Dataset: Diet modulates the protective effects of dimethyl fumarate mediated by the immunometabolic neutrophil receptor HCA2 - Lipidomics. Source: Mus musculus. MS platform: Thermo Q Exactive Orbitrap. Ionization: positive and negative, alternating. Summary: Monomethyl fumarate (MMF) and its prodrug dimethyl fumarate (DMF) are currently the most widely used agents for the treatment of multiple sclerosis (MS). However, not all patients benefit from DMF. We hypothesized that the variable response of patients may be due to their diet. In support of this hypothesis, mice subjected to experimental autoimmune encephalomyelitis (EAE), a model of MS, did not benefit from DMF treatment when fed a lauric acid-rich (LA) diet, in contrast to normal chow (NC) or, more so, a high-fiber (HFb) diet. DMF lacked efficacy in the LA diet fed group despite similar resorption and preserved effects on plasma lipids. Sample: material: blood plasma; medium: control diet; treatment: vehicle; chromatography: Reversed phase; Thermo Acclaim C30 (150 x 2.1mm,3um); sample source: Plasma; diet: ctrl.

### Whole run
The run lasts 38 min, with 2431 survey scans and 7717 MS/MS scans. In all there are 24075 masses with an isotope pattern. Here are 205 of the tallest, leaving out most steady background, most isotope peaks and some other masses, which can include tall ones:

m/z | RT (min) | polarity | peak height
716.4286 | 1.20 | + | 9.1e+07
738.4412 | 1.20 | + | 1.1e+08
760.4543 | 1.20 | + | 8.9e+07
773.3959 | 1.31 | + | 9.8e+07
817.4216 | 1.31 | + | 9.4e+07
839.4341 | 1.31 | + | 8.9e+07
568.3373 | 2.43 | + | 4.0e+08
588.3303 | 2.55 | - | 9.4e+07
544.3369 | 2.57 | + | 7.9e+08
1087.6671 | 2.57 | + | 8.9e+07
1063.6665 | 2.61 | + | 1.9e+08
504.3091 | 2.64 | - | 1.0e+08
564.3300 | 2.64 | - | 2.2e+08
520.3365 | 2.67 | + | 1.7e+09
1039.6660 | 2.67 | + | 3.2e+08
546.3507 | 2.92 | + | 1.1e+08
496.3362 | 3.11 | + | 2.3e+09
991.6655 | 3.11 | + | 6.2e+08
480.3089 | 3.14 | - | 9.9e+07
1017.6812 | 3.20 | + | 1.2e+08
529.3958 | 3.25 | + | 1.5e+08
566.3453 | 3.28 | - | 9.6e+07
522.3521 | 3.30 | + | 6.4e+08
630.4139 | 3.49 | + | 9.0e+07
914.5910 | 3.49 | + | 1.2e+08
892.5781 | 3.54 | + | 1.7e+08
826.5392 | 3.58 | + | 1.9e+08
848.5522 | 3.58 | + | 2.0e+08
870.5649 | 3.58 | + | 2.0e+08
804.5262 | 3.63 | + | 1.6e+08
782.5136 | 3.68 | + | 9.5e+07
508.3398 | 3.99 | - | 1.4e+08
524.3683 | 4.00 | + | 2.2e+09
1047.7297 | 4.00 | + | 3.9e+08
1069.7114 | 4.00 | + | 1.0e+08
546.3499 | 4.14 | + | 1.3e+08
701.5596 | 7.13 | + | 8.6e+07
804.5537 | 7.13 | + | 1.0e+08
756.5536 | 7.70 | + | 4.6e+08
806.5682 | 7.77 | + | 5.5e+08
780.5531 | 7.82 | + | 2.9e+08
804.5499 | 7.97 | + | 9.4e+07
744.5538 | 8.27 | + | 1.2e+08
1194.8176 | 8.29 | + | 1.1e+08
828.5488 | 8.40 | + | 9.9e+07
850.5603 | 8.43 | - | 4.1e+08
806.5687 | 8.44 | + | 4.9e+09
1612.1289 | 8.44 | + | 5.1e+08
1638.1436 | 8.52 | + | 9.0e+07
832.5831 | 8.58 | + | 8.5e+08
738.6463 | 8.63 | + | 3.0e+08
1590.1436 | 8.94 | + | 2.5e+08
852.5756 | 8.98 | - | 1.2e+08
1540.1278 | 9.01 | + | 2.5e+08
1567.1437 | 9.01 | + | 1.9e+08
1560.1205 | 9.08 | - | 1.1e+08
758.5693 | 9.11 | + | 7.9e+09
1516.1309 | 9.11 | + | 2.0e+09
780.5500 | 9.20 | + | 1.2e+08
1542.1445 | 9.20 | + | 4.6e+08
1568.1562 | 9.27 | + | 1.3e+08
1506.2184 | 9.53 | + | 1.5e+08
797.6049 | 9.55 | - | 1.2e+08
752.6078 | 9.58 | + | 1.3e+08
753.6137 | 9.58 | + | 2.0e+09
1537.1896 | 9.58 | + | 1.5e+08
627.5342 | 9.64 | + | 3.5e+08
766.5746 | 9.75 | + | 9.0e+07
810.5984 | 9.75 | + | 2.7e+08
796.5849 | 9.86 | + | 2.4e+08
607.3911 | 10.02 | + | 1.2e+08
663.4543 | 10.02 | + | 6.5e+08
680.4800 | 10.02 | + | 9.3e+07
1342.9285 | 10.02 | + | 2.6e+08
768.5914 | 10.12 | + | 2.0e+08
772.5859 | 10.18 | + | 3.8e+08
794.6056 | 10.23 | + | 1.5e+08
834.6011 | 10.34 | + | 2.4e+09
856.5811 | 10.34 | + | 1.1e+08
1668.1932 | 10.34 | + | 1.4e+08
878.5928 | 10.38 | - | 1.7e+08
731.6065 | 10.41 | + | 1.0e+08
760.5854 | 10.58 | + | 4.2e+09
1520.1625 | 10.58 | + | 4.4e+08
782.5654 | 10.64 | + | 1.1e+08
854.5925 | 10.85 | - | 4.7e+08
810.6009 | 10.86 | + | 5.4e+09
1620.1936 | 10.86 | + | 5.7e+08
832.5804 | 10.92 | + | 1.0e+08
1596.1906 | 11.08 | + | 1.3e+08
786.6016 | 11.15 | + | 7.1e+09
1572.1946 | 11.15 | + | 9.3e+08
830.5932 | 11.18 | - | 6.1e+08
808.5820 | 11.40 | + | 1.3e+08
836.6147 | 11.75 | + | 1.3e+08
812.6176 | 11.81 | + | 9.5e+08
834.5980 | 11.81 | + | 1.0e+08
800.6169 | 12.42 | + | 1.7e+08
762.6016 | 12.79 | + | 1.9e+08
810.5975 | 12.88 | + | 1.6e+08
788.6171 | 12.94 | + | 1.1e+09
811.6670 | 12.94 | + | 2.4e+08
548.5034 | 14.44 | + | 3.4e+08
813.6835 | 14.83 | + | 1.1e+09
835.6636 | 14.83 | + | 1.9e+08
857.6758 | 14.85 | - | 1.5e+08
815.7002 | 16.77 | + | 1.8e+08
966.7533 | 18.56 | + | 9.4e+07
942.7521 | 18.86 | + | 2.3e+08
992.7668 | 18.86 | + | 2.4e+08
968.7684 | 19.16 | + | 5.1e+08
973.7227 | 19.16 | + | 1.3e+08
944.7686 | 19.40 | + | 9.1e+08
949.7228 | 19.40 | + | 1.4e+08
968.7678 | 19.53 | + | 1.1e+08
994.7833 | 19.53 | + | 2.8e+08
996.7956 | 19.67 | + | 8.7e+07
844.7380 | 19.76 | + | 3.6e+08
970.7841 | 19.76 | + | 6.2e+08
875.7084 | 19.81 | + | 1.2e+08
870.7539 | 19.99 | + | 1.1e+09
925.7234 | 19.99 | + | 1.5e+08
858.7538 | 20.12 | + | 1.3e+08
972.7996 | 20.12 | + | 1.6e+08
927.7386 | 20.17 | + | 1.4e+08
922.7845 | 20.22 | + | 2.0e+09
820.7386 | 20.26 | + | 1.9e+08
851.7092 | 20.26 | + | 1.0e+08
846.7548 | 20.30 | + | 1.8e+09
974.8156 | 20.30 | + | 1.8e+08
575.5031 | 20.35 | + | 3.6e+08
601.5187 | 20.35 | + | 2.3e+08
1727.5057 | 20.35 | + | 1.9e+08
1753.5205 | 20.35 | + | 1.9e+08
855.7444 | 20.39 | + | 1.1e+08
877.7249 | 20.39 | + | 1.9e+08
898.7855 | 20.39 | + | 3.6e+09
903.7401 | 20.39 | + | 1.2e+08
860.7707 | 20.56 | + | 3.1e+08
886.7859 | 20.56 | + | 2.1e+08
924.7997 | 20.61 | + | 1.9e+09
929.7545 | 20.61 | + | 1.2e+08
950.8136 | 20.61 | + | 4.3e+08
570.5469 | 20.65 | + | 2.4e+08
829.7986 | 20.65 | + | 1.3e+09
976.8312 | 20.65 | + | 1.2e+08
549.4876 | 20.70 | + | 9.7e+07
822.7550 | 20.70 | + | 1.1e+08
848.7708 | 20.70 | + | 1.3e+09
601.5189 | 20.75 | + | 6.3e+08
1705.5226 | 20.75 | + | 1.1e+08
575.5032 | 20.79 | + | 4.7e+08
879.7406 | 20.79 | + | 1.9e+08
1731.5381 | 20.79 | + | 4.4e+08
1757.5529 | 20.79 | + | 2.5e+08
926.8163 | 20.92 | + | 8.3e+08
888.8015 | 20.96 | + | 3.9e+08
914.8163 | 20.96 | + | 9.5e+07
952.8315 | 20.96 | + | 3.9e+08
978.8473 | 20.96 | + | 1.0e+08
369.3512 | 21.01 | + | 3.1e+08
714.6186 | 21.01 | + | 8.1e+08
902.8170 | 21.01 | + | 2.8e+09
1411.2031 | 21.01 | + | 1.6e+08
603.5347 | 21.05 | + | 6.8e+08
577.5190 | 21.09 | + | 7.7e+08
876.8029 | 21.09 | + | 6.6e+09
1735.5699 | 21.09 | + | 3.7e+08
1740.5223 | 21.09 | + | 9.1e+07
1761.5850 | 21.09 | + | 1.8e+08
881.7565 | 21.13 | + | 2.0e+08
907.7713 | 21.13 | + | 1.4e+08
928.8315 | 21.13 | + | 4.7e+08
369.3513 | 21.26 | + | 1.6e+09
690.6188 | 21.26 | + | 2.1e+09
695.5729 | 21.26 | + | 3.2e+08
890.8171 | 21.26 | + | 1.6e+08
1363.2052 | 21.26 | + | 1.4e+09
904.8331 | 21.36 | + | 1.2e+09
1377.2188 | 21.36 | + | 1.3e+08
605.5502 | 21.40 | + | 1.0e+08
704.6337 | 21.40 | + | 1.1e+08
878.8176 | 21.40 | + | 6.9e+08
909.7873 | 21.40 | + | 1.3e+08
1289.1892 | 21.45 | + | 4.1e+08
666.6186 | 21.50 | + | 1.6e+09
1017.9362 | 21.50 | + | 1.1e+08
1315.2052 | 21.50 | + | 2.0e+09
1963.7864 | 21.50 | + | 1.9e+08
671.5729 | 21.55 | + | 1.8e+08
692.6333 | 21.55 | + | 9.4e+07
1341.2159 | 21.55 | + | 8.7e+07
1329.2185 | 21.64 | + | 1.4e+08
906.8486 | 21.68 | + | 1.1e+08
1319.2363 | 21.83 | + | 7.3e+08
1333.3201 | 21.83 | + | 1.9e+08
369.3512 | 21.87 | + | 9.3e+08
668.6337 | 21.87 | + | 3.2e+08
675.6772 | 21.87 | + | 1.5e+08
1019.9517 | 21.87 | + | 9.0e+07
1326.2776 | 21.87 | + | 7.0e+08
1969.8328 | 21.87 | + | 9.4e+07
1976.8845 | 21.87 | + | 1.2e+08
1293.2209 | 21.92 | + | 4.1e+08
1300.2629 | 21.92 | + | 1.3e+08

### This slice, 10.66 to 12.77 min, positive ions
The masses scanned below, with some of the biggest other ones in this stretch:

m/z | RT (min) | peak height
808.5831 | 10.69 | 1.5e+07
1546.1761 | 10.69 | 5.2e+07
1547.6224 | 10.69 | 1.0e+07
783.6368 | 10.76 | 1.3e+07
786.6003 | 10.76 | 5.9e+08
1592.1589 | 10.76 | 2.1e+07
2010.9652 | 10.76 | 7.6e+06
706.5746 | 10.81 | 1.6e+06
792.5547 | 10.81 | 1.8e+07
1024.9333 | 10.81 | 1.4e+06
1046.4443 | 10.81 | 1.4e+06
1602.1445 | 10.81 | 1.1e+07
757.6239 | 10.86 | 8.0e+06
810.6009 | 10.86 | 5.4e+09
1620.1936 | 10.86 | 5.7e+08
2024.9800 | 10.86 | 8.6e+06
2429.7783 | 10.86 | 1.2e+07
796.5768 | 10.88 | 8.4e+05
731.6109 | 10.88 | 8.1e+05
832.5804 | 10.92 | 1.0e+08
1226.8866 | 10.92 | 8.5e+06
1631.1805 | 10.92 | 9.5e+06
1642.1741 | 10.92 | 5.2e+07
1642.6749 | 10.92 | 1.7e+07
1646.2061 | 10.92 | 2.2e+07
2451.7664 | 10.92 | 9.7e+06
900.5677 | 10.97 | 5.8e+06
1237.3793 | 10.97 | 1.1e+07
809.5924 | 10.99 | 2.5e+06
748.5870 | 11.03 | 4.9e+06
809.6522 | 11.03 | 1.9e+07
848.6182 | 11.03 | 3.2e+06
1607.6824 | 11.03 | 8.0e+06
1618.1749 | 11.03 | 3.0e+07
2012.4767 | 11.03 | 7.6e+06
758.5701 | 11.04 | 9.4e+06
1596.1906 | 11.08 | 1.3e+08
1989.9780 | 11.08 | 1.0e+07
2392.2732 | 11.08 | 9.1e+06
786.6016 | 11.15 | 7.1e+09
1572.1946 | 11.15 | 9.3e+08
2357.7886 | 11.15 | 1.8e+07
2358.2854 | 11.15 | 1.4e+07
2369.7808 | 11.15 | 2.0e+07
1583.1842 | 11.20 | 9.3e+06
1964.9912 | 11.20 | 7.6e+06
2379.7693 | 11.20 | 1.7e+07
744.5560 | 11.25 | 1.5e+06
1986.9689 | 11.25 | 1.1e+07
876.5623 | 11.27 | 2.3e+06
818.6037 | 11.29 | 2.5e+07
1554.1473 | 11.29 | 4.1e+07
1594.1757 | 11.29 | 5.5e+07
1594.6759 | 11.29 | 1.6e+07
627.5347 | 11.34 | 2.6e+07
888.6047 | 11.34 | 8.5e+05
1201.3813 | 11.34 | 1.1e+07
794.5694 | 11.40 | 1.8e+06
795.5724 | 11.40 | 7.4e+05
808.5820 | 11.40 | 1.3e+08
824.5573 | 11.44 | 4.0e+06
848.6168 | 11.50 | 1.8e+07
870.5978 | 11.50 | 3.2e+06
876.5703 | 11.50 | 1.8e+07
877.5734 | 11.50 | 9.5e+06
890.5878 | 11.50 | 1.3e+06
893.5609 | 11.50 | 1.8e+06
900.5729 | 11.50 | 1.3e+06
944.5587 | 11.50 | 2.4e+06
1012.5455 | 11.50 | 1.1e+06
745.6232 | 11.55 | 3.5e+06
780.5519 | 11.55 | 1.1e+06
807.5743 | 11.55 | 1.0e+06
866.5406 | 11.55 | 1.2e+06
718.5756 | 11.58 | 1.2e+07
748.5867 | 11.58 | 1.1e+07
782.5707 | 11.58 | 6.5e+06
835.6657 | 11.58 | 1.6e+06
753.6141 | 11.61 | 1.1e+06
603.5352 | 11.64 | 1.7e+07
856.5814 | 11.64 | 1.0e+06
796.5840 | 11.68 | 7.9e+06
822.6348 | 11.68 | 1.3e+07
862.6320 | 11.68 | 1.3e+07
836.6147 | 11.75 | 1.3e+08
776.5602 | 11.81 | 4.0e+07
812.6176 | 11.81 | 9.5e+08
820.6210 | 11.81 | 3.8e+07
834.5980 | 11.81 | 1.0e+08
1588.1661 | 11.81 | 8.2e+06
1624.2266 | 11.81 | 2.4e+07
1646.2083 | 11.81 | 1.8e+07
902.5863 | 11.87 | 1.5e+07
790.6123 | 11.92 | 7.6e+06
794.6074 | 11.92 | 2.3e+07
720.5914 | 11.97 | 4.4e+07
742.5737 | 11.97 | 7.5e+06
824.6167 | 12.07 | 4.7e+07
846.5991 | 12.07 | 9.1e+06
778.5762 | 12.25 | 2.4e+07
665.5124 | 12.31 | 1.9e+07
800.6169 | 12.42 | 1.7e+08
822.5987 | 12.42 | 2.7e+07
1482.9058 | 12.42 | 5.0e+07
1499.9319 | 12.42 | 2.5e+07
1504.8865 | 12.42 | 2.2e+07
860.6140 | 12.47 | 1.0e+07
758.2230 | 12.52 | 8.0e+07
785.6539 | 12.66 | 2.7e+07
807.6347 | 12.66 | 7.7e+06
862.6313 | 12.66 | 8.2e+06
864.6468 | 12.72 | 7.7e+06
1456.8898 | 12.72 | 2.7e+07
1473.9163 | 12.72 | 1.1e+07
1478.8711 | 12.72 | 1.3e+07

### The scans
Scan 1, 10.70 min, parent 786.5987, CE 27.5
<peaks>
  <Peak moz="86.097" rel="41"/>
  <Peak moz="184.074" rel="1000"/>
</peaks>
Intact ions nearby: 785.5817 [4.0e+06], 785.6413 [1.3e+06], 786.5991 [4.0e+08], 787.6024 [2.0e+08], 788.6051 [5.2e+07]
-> The ion is C44H85NO8P+. Likely class: Glycerophospholipids.

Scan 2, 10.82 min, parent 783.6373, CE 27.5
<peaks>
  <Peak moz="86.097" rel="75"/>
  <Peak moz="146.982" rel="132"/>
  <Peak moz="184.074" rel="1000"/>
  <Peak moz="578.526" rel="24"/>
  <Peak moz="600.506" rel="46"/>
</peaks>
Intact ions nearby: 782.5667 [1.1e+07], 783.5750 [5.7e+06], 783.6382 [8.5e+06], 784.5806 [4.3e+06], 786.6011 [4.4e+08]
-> Likely formula C45H87N2O6P ([M+H]+, ion C45H88N2O6P+). Likely class: Sphingolipids.

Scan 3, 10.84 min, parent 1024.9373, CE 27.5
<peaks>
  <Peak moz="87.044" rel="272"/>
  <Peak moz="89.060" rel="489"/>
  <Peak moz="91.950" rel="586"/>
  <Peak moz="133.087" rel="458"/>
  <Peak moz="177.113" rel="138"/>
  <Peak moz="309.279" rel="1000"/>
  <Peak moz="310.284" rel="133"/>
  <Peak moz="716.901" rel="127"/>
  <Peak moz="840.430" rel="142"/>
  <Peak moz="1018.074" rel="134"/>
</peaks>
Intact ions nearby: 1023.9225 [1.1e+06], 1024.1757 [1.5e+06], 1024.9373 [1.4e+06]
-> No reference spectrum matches. No formula scored well. Small ions: 89.060 C4H9O2+, 87.044 C4H7O2+.

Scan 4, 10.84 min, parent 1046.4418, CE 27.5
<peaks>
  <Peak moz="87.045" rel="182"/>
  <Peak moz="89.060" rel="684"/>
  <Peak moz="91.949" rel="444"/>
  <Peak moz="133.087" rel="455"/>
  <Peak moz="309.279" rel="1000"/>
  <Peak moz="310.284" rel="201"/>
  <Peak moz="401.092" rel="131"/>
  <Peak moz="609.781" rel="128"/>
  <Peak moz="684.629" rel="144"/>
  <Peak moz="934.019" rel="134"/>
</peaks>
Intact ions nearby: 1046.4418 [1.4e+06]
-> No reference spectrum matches. No formula scored well. Small ions: 89.060 C4H9O2+, 87.045 C4H7O2+.

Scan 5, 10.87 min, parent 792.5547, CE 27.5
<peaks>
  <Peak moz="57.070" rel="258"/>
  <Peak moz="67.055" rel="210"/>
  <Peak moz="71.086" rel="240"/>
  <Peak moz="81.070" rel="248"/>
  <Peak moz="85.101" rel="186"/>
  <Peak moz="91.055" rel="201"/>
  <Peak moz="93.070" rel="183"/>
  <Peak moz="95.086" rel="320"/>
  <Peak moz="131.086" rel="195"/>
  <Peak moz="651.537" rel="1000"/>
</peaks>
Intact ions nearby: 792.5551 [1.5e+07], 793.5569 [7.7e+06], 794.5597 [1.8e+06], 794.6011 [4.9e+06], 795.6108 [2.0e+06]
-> The ion is C45H79NO8P+. Likely class: Glycerophospholipids.

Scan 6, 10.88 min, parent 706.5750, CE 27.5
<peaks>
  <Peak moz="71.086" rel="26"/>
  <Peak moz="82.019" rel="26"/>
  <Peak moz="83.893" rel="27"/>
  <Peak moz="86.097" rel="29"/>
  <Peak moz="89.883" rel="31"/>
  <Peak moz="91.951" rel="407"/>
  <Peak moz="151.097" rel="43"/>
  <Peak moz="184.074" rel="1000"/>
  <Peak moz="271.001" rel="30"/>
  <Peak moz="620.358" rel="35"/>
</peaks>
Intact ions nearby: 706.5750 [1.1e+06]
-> Level 3: PC O-31:0 | C39H80NO7P | [M+H]+. Sum composition; the individual chains are not resolved.

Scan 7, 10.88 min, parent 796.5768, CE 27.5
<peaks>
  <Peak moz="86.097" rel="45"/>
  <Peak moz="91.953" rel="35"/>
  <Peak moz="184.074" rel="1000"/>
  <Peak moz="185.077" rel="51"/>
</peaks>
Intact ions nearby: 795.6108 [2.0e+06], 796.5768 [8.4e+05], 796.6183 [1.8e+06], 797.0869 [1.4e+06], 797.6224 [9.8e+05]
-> Likely formula C45H82NO8P ([M+H]+, ion C45H83NO8P+). Likely class: Glycerophospholipids.

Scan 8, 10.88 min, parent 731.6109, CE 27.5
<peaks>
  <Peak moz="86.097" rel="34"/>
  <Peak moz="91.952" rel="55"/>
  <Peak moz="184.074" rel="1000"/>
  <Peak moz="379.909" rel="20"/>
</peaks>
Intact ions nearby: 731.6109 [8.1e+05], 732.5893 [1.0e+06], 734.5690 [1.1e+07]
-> Tentative composition C41H84N2O6P+. Likely class: Sphingolipids. This scan alone may not settle the call.

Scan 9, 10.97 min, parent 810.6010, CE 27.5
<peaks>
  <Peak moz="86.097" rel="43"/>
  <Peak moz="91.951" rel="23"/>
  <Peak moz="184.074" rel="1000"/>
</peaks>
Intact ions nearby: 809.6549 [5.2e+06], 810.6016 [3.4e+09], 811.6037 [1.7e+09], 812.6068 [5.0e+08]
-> Likely formula C46H84NO8P ([M+H]+, ion C46H85NO8P+). Likely class: Glycerophospholipids.

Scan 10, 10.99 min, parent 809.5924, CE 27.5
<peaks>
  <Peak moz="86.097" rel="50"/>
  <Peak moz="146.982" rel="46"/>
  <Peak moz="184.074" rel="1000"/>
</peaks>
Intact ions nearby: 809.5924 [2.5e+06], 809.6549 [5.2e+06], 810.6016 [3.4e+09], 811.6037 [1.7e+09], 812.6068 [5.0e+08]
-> Tentative composition C44H84NNaO8P+. The selected precursor is its M+1 isotope peak. The spectrum may be mixed.

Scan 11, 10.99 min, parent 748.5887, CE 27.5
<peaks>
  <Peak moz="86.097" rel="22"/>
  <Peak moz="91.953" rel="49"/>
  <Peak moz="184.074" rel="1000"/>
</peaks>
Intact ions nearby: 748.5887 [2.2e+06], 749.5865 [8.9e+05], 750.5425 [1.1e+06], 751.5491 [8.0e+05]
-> Tentative composition C41H83NO8P+.

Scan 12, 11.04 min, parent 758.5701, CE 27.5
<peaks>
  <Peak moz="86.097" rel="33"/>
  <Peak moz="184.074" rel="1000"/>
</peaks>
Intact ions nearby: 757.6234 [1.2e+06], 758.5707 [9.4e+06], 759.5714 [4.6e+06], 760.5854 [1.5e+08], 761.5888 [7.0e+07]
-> Probably PC 34:2, C42H80NO8P, as [M+H]+.

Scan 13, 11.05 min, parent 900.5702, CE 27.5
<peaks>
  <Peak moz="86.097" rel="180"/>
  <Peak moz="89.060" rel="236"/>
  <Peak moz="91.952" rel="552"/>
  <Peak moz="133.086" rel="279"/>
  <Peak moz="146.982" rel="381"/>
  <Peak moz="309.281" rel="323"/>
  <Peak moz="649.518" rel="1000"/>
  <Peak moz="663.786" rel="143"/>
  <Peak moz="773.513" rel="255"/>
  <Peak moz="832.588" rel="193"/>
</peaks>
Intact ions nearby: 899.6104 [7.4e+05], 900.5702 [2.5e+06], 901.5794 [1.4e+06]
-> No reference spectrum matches. No formula scored well. Small ions: 89.060 C4H9O2+, 86.097 C5H12N+.

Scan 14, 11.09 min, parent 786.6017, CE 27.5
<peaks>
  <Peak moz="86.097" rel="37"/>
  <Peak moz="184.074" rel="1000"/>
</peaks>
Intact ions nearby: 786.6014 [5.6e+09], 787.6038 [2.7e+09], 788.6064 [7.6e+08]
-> The ion is C44H85NO8P+. Likely class: Glycerophospholipids.

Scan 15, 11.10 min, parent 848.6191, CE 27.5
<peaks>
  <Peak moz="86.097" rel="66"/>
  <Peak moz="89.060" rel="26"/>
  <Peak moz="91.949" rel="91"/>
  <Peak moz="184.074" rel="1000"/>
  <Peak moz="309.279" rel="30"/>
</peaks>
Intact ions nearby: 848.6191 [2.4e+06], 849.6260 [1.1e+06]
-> The ion is C49H87NO8P+. Likely class: Glycerophospholipids.

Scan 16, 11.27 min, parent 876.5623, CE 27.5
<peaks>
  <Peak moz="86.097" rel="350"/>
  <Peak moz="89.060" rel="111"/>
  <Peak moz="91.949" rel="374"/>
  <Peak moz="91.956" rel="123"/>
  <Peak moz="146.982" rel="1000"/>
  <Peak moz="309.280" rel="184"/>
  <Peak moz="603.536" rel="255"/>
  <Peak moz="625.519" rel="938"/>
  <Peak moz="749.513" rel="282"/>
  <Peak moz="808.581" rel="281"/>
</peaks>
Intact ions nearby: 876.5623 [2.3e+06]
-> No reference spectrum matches. No formula scored well. Small ions: 89.060 C4H9O2+, 86.097 C5H12N+.

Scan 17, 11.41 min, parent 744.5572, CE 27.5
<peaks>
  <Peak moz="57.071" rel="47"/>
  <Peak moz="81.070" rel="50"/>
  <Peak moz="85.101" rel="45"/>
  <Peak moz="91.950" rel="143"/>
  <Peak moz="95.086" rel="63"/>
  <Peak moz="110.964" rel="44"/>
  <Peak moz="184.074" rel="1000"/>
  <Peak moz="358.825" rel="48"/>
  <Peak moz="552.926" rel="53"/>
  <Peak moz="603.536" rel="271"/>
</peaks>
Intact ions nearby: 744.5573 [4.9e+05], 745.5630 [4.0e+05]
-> The ion is C41H79NO8P+. Likely class: Glycerophospholipids. This scan alone may not settle the call.

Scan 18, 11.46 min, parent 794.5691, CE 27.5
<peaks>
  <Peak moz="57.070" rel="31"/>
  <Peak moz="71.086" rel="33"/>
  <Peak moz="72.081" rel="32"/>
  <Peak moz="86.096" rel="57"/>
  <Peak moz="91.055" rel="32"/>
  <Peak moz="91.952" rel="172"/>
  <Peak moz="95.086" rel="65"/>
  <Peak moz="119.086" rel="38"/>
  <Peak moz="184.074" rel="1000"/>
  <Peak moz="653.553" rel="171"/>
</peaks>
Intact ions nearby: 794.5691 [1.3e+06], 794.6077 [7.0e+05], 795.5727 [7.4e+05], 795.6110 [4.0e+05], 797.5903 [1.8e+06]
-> The ion is C43H82NNaO8P+. Likely class: Glycerophospholipids. This ion alone may not settle the call.

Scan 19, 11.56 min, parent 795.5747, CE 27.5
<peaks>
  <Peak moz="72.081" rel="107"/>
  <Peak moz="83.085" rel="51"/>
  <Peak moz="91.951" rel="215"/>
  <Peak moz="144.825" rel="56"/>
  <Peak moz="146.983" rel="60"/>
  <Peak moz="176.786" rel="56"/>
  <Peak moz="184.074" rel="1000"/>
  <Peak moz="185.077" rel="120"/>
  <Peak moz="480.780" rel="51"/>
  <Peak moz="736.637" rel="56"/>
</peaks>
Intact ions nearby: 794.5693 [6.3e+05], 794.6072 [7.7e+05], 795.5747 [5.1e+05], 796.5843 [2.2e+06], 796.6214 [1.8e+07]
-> Tentative composition C45H81NO8P+.

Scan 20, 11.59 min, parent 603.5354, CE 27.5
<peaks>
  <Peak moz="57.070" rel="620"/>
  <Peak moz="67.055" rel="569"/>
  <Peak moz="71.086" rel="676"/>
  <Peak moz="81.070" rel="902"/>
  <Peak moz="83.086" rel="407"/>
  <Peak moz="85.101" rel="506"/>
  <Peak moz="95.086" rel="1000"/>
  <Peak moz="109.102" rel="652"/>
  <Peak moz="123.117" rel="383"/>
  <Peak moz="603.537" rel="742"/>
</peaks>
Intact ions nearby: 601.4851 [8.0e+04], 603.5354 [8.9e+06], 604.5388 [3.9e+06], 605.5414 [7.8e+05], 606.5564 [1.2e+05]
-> Fragments: 109.102 C8H13+, 95.086 C7H11+, 81.070 C6H9+, 71.086 C5H11+. Likely formula C39H72O5 ([M+H-H2O]+, ion C39H71O4+). Likely class: Glycerolipids.

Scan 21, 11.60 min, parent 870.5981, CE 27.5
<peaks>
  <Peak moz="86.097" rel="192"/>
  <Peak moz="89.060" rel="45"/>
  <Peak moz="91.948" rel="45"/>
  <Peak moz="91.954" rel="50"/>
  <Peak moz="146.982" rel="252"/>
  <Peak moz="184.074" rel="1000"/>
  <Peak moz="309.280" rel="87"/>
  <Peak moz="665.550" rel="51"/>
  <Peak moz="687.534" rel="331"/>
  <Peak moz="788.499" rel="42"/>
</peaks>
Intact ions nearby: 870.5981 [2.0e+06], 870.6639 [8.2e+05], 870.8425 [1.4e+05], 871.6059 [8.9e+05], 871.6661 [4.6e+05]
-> Tentative composition C49H86NNaO8P+. Likely class: Glycerophospholipids.

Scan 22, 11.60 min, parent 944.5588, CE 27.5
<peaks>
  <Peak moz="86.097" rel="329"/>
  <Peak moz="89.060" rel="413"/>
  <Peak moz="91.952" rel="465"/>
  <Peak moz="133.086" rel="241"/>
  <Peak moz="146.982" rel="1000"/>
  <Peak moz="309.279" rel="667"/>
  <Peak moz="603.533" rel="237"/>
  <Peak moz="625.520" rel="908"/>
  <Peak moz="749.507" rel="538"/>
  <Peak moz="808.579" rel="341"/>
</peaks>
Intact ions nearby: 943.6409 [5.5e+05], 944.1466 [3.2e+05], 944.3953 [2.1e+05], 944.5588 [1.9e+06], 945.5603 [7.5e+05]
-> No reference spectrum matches. No formula scored well. Small ions: 89.060 C4H9O2+, 86.097 C5H12N+.

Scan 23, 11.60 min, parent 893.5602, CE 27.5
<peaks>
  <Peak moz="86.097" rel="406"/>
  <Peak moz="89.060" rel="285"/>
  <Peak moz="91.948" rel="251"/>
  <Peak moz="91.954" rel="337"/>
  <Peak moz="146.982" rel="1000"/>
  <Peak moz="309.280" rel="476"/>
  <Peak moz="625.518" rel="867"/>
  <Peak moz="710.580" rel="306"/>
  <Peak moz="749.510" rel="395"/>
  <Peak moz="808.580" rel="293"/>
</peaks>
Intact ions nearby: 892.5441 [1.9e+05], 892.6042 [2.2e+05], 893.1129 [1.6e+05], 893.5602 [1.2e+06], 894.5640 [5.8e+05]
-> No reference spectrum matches. No formula scored well. Small ions: 89.060 C4H9O2+, 86.097 C5H12N+.

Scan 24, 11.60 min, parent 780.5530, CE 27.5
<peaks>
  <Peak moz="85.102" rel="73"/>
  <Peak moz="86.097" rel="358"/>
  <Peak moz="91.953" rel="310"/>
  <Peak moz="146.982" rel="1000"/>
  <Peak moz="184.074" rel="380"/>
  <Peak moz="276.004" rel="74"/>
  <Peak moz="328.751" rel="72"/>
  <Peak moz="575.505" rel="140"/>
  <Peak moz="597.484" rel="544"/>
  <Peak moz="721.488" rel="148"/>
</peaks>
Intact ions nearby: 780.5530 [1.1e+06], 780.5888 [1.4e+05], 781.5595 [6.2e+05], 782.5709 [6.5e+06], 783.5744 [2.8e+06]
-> Tentative composition C44H79NO8P+. Likely class: Glycerophospholipids. This scan alone may not settle the call.

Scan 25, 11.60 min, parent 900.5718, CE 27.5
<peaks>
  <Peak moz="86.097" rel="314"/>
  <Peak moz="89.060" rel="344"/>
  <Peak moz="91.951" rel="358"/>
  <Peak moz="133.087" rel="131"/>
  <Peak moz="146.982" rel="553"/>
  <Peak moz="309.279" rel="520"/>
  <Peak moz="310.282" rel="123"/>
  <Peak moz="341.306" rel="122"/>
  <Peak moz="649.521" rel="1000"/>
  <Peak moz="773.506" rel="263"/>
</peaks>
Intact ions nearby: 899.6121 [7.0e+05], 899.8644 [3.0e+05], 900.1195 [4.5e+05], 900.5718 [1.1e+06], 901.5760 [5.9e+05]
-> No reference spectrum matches. No formula scored well. Small ions: 89.060 C4H9O2+, 86.097 C5H12N+.

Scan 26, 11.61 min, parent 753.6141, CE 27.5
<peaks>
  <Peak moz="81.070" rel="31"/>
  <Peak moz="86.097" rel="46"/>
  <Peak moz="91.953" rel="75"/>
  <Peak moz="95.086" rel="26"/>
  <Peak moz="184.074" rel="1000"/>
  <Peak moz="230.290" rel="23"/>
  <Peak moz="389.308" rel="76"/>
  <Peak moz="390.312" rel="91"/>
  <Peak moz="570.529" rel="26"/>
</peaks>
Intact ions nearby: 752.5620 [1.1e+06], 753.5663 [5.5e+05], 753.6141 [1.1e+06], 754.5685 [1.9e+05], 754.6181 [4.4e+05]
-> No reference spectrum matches. Tentative formulas, best first: C40H86N2O8P+, score 0.08.

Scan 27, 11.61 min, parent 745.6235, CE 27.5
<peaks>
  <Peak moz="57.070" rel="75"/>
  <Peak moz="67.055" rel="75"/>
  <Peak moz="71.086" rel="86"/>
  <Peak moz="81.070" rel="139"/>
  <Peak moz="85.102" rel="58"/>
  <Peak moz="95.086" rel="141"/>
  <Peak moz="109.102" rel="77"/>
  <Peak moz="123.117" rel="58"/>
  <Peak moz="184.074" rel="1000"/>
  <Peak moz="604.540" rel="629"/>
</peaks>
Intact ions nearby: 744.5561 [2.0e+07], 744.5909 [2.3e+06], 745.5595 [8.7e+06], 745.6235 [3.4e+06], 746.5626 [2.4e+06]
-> Probably SM 37:1;O2, C42H85N2O6P, as [M+H]+. The spectrum may be mixed.

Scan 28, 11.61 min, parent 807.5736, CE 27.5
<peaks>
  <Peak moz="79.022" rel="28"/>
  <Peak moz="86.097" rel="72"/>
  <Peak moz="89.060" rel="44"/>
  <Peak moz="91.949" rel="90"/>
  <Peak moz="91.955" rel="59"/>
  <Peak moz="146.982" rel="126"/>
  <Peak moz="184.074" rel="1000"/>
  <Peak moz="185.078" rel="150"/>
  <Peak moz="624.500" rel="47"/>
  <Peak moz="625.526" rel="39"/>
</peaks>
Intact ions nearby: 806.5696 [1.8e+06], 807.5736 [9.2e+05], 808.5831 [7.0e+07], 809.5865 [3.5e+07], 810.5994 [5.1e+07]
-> Probably PC 38:6, C46H80NO8P, as [M+H]+. The selected precursor is its M+1 isotope peak.

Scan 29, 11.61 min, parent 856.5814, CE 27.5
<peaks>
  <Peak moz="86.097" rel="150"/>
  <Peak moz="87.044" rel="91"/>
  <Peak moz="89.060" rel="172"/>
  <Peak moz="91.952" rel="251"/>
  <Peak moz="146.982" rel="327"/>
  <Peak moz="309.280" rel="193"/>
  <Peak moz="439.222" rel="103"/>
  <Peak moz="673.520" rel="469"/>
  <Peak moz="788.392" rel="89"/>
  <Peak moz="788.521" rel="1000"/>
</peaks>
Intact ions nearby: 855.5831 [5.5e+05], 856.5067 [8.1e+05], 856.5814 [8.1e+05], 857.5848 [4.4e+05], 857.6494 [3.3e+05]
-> Probably PC 40:6, C48H84NO8P, as [M+Na]+. The spectrum may be mixed.

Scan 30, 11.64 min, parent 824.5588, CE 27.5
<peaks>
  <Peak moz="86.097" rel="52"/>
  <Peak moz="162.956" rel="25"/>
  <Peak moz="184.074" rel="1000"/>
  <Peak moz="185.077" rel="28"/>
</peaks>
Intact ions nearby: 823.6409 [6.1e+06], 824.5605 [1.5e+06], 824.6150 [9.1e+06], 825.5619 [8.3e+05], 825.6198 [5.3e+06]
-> Probably PC 36:2, C44H84NO8P, as [M+K]+. This ion alone may not settle the call. The spectrum may be mixed.

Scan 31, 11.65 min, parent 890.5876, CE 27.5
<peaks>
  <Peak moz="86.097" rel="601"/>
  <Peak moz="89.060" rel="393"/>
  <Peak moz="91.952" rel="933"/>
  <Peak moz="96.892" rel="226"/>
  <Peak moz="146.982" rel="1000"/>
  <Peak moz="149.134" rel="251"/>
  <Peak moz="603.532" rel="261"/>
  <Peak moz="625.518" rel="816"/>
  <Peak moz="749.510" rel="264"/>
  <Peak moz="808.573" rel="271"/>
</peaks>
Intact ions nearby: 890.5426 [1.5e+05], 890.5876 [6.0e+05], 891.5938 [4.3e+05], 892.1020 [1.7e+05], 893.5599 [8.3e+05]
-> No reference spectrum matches. No formula scored well. Small ions: 149.134 C11H17+, 89.060 C4H9O2+, 86.097 C5H12N+.

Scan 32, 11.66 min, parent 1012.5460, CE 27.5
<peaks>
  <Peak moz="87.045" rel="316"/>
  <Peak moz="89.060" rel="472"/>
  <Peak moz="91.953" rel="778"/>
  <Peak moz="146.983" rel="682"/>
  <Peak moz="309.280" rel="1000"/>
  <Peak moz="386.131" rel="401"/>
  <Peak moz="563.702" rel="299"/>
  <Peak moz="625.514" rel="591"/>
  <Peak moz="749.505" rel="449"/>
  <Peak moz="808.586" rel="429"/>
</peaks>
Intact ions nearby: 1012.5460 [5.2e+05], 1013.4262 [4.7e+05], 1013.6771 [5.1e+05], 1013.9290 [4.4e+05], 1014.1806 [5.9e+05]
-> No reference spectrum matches. No formula scored well. Small ions: 89.060 C4H9O2+, 87.045 C4H7O2+.

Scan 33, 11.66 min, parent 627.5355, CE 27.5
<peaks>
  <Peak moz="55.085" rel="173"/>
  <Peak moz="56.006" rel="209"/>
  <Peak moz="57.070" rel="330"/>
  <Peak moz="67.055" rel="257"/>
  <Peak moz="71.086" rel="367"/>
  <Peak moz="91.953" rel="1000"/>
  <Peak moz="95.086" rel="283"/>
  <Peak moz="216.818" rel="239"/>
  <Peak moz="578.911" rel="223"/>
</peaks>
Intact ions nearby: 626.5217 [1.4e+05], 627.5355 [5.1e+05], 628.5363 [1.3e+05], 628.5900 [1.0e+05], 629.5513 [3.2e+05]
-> Tentative composition C41H71O4+. Much of the strong signal is not assigned to this ion.

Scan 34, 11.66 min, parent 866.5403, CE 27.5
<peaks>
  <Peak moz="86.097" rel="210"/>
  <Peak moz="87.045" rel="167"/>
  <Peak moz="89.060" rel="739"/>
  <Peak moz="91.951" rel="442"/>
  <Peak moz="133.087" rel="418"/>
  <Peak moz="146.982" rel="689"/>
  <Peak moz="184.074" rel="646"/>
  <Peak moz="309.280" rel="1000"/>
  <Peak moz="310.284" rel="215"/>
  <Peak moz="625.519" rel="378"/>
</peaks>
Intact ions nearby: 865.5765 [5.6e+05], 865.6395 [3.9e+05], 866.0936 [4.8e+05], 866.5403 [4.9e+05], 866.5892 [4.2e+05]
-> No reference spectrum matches. No formula scored well. Small ions: 89.060 C4H9O2+, 87.045 C4H7O2+, 86.097 C5H12N+. The spectrum may be mixed.

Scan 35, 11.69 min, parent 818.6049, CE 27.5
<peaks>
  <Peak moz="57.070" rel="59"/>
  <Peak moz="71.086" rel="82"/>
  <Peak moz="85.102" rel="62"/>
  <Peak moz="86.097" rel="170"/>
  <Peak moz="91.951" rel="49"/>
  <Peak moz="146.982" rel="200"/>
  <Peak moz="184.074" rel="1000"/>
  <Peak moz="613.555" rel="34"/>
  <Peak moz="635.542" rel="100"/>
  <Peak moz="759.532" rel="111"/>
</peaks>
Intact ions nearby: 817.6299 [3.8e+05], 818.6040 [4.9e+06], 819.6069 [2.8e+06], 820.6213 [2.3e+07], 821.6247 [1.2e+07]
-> Likely formula C48H84NO7P ([M+H]+, ion C48H85NO7P+). Likely class: Glycerophospholipids. This scan alone may not settle the call.

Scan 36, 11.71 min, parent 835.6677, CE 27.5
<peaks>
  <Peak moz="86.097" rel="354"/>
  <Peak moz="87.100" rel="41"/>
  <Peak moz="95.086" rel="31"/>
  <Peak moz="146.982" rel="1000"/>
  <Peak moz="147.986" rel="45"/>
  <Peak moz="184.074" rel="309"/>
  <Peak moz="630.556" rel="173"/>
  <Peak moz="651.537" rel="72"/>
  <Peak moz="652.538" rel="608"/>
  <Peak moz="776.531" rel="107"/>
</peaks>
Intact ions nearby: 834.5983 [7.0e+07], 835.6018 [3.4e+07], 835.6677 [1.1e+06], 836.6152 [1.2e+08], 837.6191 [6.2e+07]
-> Fragments: 184.074 C5H15NO4P+, 86.097 C5H12N+. Tentative composition C49H92N2O6P+. The spectrum may be mixed.

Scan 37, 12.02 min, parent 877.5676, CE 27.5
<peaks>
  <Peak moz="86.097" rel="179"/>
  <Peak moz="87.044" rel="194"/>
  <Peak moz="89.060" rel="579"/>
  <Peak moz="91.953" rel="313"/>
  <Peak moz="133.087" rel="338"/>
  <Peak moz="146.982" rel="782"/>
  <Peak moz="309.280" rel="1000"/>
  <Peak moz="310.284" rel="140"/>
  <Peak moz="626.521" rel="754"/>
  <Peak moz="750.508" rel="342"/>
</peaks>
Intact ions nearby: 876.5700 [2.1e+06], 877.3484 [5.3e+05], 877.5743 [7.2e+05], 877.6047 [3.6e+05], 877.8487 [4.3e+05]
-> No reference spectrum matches. No formula scored well. Small ions: 89.060 C4H9O2+, 87.044 C4H7O2+, 86.097 C5H12N+. The spectrum may be mixed.

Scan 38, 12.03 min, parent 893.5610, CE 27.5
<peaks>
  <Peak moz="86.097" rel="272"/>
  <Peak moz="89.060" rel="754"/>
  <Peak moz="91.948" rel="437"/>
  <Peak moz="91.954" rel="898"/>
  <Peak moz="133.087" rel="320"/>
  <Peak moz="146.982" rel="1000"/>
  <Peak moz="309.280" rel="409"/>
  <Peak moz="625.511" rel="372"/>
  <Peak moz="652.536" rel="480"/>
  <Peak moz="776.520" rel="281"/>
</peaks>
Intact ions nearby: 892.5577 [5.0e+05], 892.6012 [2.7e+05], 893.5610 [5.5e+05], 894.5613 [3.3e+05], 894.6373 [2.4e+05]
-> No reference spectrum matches. No formula scored well. Small ions: 89.060 C4H9O2+, 86.097 C5H12N+.

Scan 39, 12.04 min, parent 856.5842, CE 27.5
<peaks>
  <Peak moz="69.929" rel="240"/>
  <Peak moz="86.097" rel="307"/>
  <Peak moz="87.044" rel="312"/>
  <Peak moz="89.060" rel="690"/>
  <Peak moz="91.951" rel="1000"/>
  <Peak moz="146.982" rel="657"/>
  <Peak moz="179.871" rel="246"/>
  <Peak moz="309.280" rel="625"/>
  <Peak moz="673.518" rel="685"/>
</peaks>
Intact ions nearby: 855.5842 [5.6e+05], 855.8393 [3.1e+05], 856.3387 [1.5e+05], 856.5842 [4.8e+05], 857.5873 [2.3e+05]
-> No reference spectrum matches. No formula scored well. Small ions: 89.060 C4H9O2+, 87.044 C4H7O2+, 86.097 C5H12N+.

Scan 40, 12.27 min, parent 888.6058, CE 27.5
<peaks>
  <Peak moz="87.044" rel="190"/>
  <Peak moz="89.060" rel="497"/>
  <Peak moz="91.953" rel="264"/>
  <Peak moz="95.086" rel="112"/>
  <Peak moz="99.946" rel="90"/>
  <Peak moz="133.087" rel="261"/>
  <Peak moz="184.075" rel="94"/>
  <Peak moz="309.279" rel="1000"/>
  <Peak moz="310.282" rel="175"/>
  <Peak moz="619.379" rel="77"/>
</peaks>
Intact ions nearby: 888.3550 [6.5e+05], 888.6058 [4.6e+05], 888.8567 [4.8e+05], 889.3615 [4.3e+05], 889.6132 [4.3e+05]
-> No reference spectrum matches. No formula scored well. Small ions: 95.086 C7H11+, 89.060 C4H9O2+, 87.044 C4H7O2+. The spectrum may be mixed.

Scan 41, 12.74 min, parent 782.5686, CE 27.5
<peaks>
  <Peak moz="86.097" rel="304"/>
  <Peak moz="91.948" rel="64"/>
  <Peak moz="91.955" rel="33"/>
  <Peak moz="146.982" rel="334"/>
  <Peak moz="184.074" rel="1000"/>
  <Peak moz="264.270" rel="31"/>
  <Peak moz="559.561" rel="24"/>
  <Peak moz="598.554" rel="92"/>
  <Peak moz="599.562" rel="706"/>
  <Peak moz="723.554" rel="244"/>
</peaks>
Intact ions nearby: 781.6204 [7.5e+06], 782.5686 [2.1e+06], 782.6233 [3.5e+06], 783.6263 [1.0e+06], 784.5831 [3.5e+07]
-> Fragments: 599.562 C37H75O5+, 184.074 C5H15NO4P+, 86.097 C5H12N+. Tentative composition C44H81NO8P+. Likely class: Glycerophospholipids. The spectrum may be mixed.

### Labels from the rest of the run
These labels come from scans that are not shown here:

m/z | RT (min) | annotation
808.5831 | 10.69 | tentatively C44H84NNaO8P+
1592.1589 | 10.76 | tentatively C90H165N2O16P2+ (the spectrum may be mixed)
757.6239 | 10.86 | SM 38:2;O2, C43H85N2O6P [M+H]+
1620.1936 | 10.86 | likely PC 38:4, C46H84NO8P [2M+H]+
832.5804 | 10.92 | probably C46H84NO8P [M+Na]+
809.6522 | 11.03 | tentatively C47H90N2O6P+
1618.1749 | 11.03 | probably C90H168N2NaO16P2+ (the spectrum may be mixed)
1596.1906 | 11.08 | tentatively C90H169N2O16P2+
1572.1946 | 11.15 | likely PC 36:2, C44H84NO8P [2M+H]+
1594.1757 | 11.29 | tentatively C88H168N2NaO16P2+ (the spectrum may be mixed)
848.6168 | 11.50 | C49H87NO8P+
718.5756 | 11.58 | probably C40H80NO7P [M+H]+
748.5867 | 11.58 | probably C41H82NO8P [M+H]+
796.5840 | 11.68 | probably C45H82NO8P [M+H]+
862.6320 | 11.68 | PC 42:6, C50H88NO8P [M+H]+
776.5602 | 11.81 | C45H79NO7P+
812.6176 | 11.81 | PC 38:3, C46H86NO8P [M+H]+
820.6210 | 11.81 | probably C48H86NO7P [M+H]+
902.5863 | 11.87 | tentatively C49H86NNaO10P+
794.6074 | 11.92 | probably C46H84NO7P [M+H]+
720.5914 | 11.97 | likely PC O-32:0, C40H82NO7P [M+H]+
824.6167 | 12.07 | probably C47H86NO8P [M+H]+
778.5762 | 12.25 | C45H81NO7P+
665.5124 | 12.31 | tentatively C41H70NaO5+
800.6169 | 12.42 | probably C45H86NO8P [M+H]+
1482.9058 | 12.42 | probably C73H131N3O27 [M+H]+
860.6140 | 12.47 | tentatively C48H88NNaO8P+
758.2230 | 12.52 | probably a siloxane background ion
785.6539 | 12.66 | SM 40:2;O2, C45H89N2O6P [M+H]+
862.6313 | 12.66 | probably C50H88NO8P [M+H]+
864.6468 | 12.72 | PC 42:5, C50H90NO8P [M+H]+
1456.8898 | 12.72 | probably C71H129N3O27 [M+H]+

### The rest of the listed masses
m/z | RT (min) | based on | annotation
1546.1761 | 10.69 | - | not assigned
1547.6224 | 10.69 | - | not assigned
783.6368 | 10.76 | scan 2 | probably C45H87N2O6P [M+H]+
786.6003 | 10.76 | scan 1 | C44H85NO8P+
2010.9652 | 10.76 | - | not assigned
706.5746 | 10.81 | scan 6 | PC O-31:0, C39H80NO7P [M+H]+
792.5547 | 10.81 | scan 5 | C45H79NO8P+
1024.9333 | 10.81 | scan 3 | not assigned
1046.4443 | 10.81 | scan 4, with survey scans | probably an isotope peak of 1045.9407
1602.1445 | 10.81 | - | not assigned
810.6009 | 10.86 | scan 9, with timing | probably [M+H]+ of the molecule that gives 1620.1936 (likely PC 38:4)
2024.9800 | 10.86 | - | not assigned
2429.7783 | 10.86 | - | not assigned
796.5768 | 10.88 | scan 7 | probably C45H82NO8P [M+H]+
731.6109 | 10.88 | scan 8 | tentatively C41H84N2O6P+
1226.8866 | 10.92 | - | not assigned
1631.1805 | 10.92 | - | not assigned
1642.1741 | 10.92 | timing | probably [2M+Na]+ of the molecule that gives 832.5804 (C46H84NO8P)
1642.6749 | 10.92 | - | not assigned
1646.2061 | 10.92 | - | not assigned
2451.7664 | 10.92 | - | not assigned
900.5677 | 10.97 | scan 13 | not assigned
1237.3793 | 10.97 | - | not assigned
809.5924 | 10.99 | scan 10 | perhaps an isotope peak of C44H84NNaO8P+
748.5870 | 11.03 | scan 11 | tentatively C41H83NO8P+
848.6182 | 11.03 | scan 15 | C49H87NO8P+
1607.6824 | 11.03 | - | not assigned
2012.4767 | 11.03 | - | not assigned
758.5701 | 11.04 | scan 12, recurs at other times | likely PC 34:2, C42H80NO8P [M+H]+ (perhaps background, or a peak's tail)
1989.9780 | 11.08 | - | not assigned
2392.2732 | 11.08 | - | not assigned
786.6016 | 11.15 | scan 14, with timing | probably [M+H]+ of the molecule that gives 1572.1946 (likely PC 36:2)
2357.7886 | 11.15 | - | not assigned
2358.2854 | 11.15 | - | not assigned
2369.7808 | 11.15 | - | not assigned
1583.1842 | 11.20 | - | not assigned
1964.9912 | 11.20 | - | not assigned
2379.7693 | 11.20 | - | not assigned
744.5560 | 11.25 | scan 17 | probably C41H79NO8P+
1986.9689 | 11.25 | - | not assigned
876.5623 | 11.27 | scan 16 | not assigned
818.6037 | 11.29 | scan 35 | probably C48H84NO7P [M+H]+
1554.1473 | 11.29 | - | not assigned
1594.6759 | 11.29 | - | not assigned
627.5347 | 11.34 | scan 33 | tentatively C41H71O4+ (the spectrum may be mixed)
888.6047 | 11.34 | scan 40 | not assigned
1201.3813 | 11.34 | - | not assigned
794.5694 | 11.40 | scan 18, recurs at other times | probably C43H82NNaO8P+ (perhaps background, or a peak's tail)
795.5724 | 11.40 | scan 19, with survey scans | probably an isotope peak of 794.5694
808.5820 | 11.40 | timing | probably [M+Na]+ of the molecule that gives 824.5573 (likely PC 36:2)
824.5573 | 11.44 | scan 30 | likely PC 36:2, C44H84NO8P [M+K]+ (the spectrum may be mixed)
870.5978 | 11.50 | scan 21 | tentatively C49H86NNaO8P+
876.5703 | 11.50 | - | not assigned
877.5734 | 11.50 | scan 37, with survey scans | probably an isotope peak of 876.5703
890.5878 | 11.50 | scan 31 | not assigned
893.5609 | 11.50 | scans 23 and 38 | not assigned
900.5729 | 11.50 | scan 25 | not assigned
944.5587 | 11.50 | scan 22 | not assigned
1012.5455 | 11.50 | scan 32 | not assigned
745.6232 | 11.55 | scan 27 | likely SM 37:1;O2, C42H85N2O6P [M+H]+ (the spectrum may be mixed)
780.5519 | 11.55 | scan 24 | tentatively C44H79NO8P+
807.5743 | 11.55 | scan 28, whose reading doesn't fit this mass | not assigned
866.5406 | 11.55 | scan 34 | not assigned
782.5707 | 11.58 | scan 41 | tentatively C44H81NO8P+ (the spectrum may be mixed)
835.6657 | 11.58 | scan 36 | tentatively C49H92N2O6P+ (the spectrum may be mixed)
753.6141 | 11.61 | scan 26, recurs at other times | not assigned (perhaps background, or a peak's tail)
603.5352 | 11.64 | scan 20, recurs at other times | probably C39H72O5 [M+H-H2O]+ (perhaps background, or a peak's tail)
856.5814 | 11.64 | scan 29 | likely PC 40:6, C48H84NO8P [M+Na]+ (the spectrum may be mixed)
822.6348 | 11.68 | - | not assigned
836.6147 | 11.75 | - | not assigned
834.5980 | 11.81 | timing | probably [M+Na]+ of the molecule that gives 812.6176 (PC 38:3)
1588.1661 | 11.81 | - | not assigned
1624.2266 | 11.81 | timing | probably [2M+H]+ of the molecule that gives 812.6176 (PC 38:3)
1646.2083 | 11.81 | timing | probably [2M+Na]+ of the molecule that gives 812.6176 (PC 38:3)
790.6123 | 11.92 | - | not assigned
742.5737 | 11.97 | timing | probably [M+Na]+ of the molecule that gives 720.5914 (likely PC O-32:0)
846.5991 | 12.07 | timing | probably [M+Na]+ of the molecule that gives 824.6167 (C47H86NO8P)
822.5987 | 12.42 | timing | probably [M+Na]+ of the molecule that gives 800.6169 (C45H86NO8P)
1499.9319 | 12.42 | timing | probably [M+NH4]+ of the molecule that gives 1482.9058 (C73H131N3O27)
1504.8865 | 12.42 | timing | probably [M+Na]+ of the molecule that gives 1482.9058 (C73H131N3O27)
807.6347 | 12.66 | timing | probably [M+Na]+ of the molecule that gives 785.6539 (SM 40:2;O2)
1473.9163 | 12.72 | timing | probably [M+NH4]+ of the molecule that gives 1456.8898 (C71H129N3O27)
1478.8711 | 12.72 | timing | probably [M+Na]+ of the molecule that gives 1456.8898 (C71H129N3O27)

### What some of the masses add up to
- At 10.86 min, 2 masses probably come from one molecule, likely PC 38:4 (C46H84NO8P): 1620.1936 [2M+H]+ and 810.6009 [M+H]+.
- At 10.92 min, 2 masses probably come from one molecule, C46H84NO8P: 832.5804 [M+Na]+ and 1642.1741 [2M+Na]+.
- At 11.15 min, 2 masses probably come from one molecule, likely PC 36:2 (C44H84NO8P): 1572.1946 [2M+H]+ and 786.6016 [M+H]+.
- At 11.44 min, 2 masses probably come from one molecule, likely PC 36:2 (C44H84NO8P): 824.5573 [M+K]+ and 808.5820 [M+Na]+.
- At 11.81 min, 4 masses probably come from one molecule, PC 38:3 (C46H86NO8P): 812.6176 [M+H]+, 834.5980 [M+Na]+, 1624.2266 [2M+H]+ and 1646.2083 [2M+Na]+.
- At 11.97 min, 2 masses probably come from one molecule, likely PC O-32:0 (C40H82NO7P): 720.5914 [M+H]+ and 742.5737 [M+Na]+.
- At 12.07 min, 2 masses probably come from one molecule, C47H86NO8P: 824.6167 [M+H]+ and 846.5991 [M+Na]+.
- At 12.42 min, 2 masses probably come from one molecule, C45H86NO8P: 800.6169 [M+H]+ and 822.5987 [M+Na]+.
- At 12.42 min, 3 masses probably come from one molecule, C73H131N3O27: 1482.9058 [M+H]+, 1504.8865 [M+Na]+ and 1499.9319 [M+NH4]+.
- At 12.66 min, 2 masses probably come from one molecule, SM 40:2;O2 (C45H89N2O6P): 785.6539 [M+H]+ and 807.6347 [M+Na]+.
- At 12.72 min, 3 masses probably come from one molecule, C71H129N3O27: 1456.8898 [M+H]+, 1478.8711 [M+Na]+ and 1473.9163 [M+NH4]+.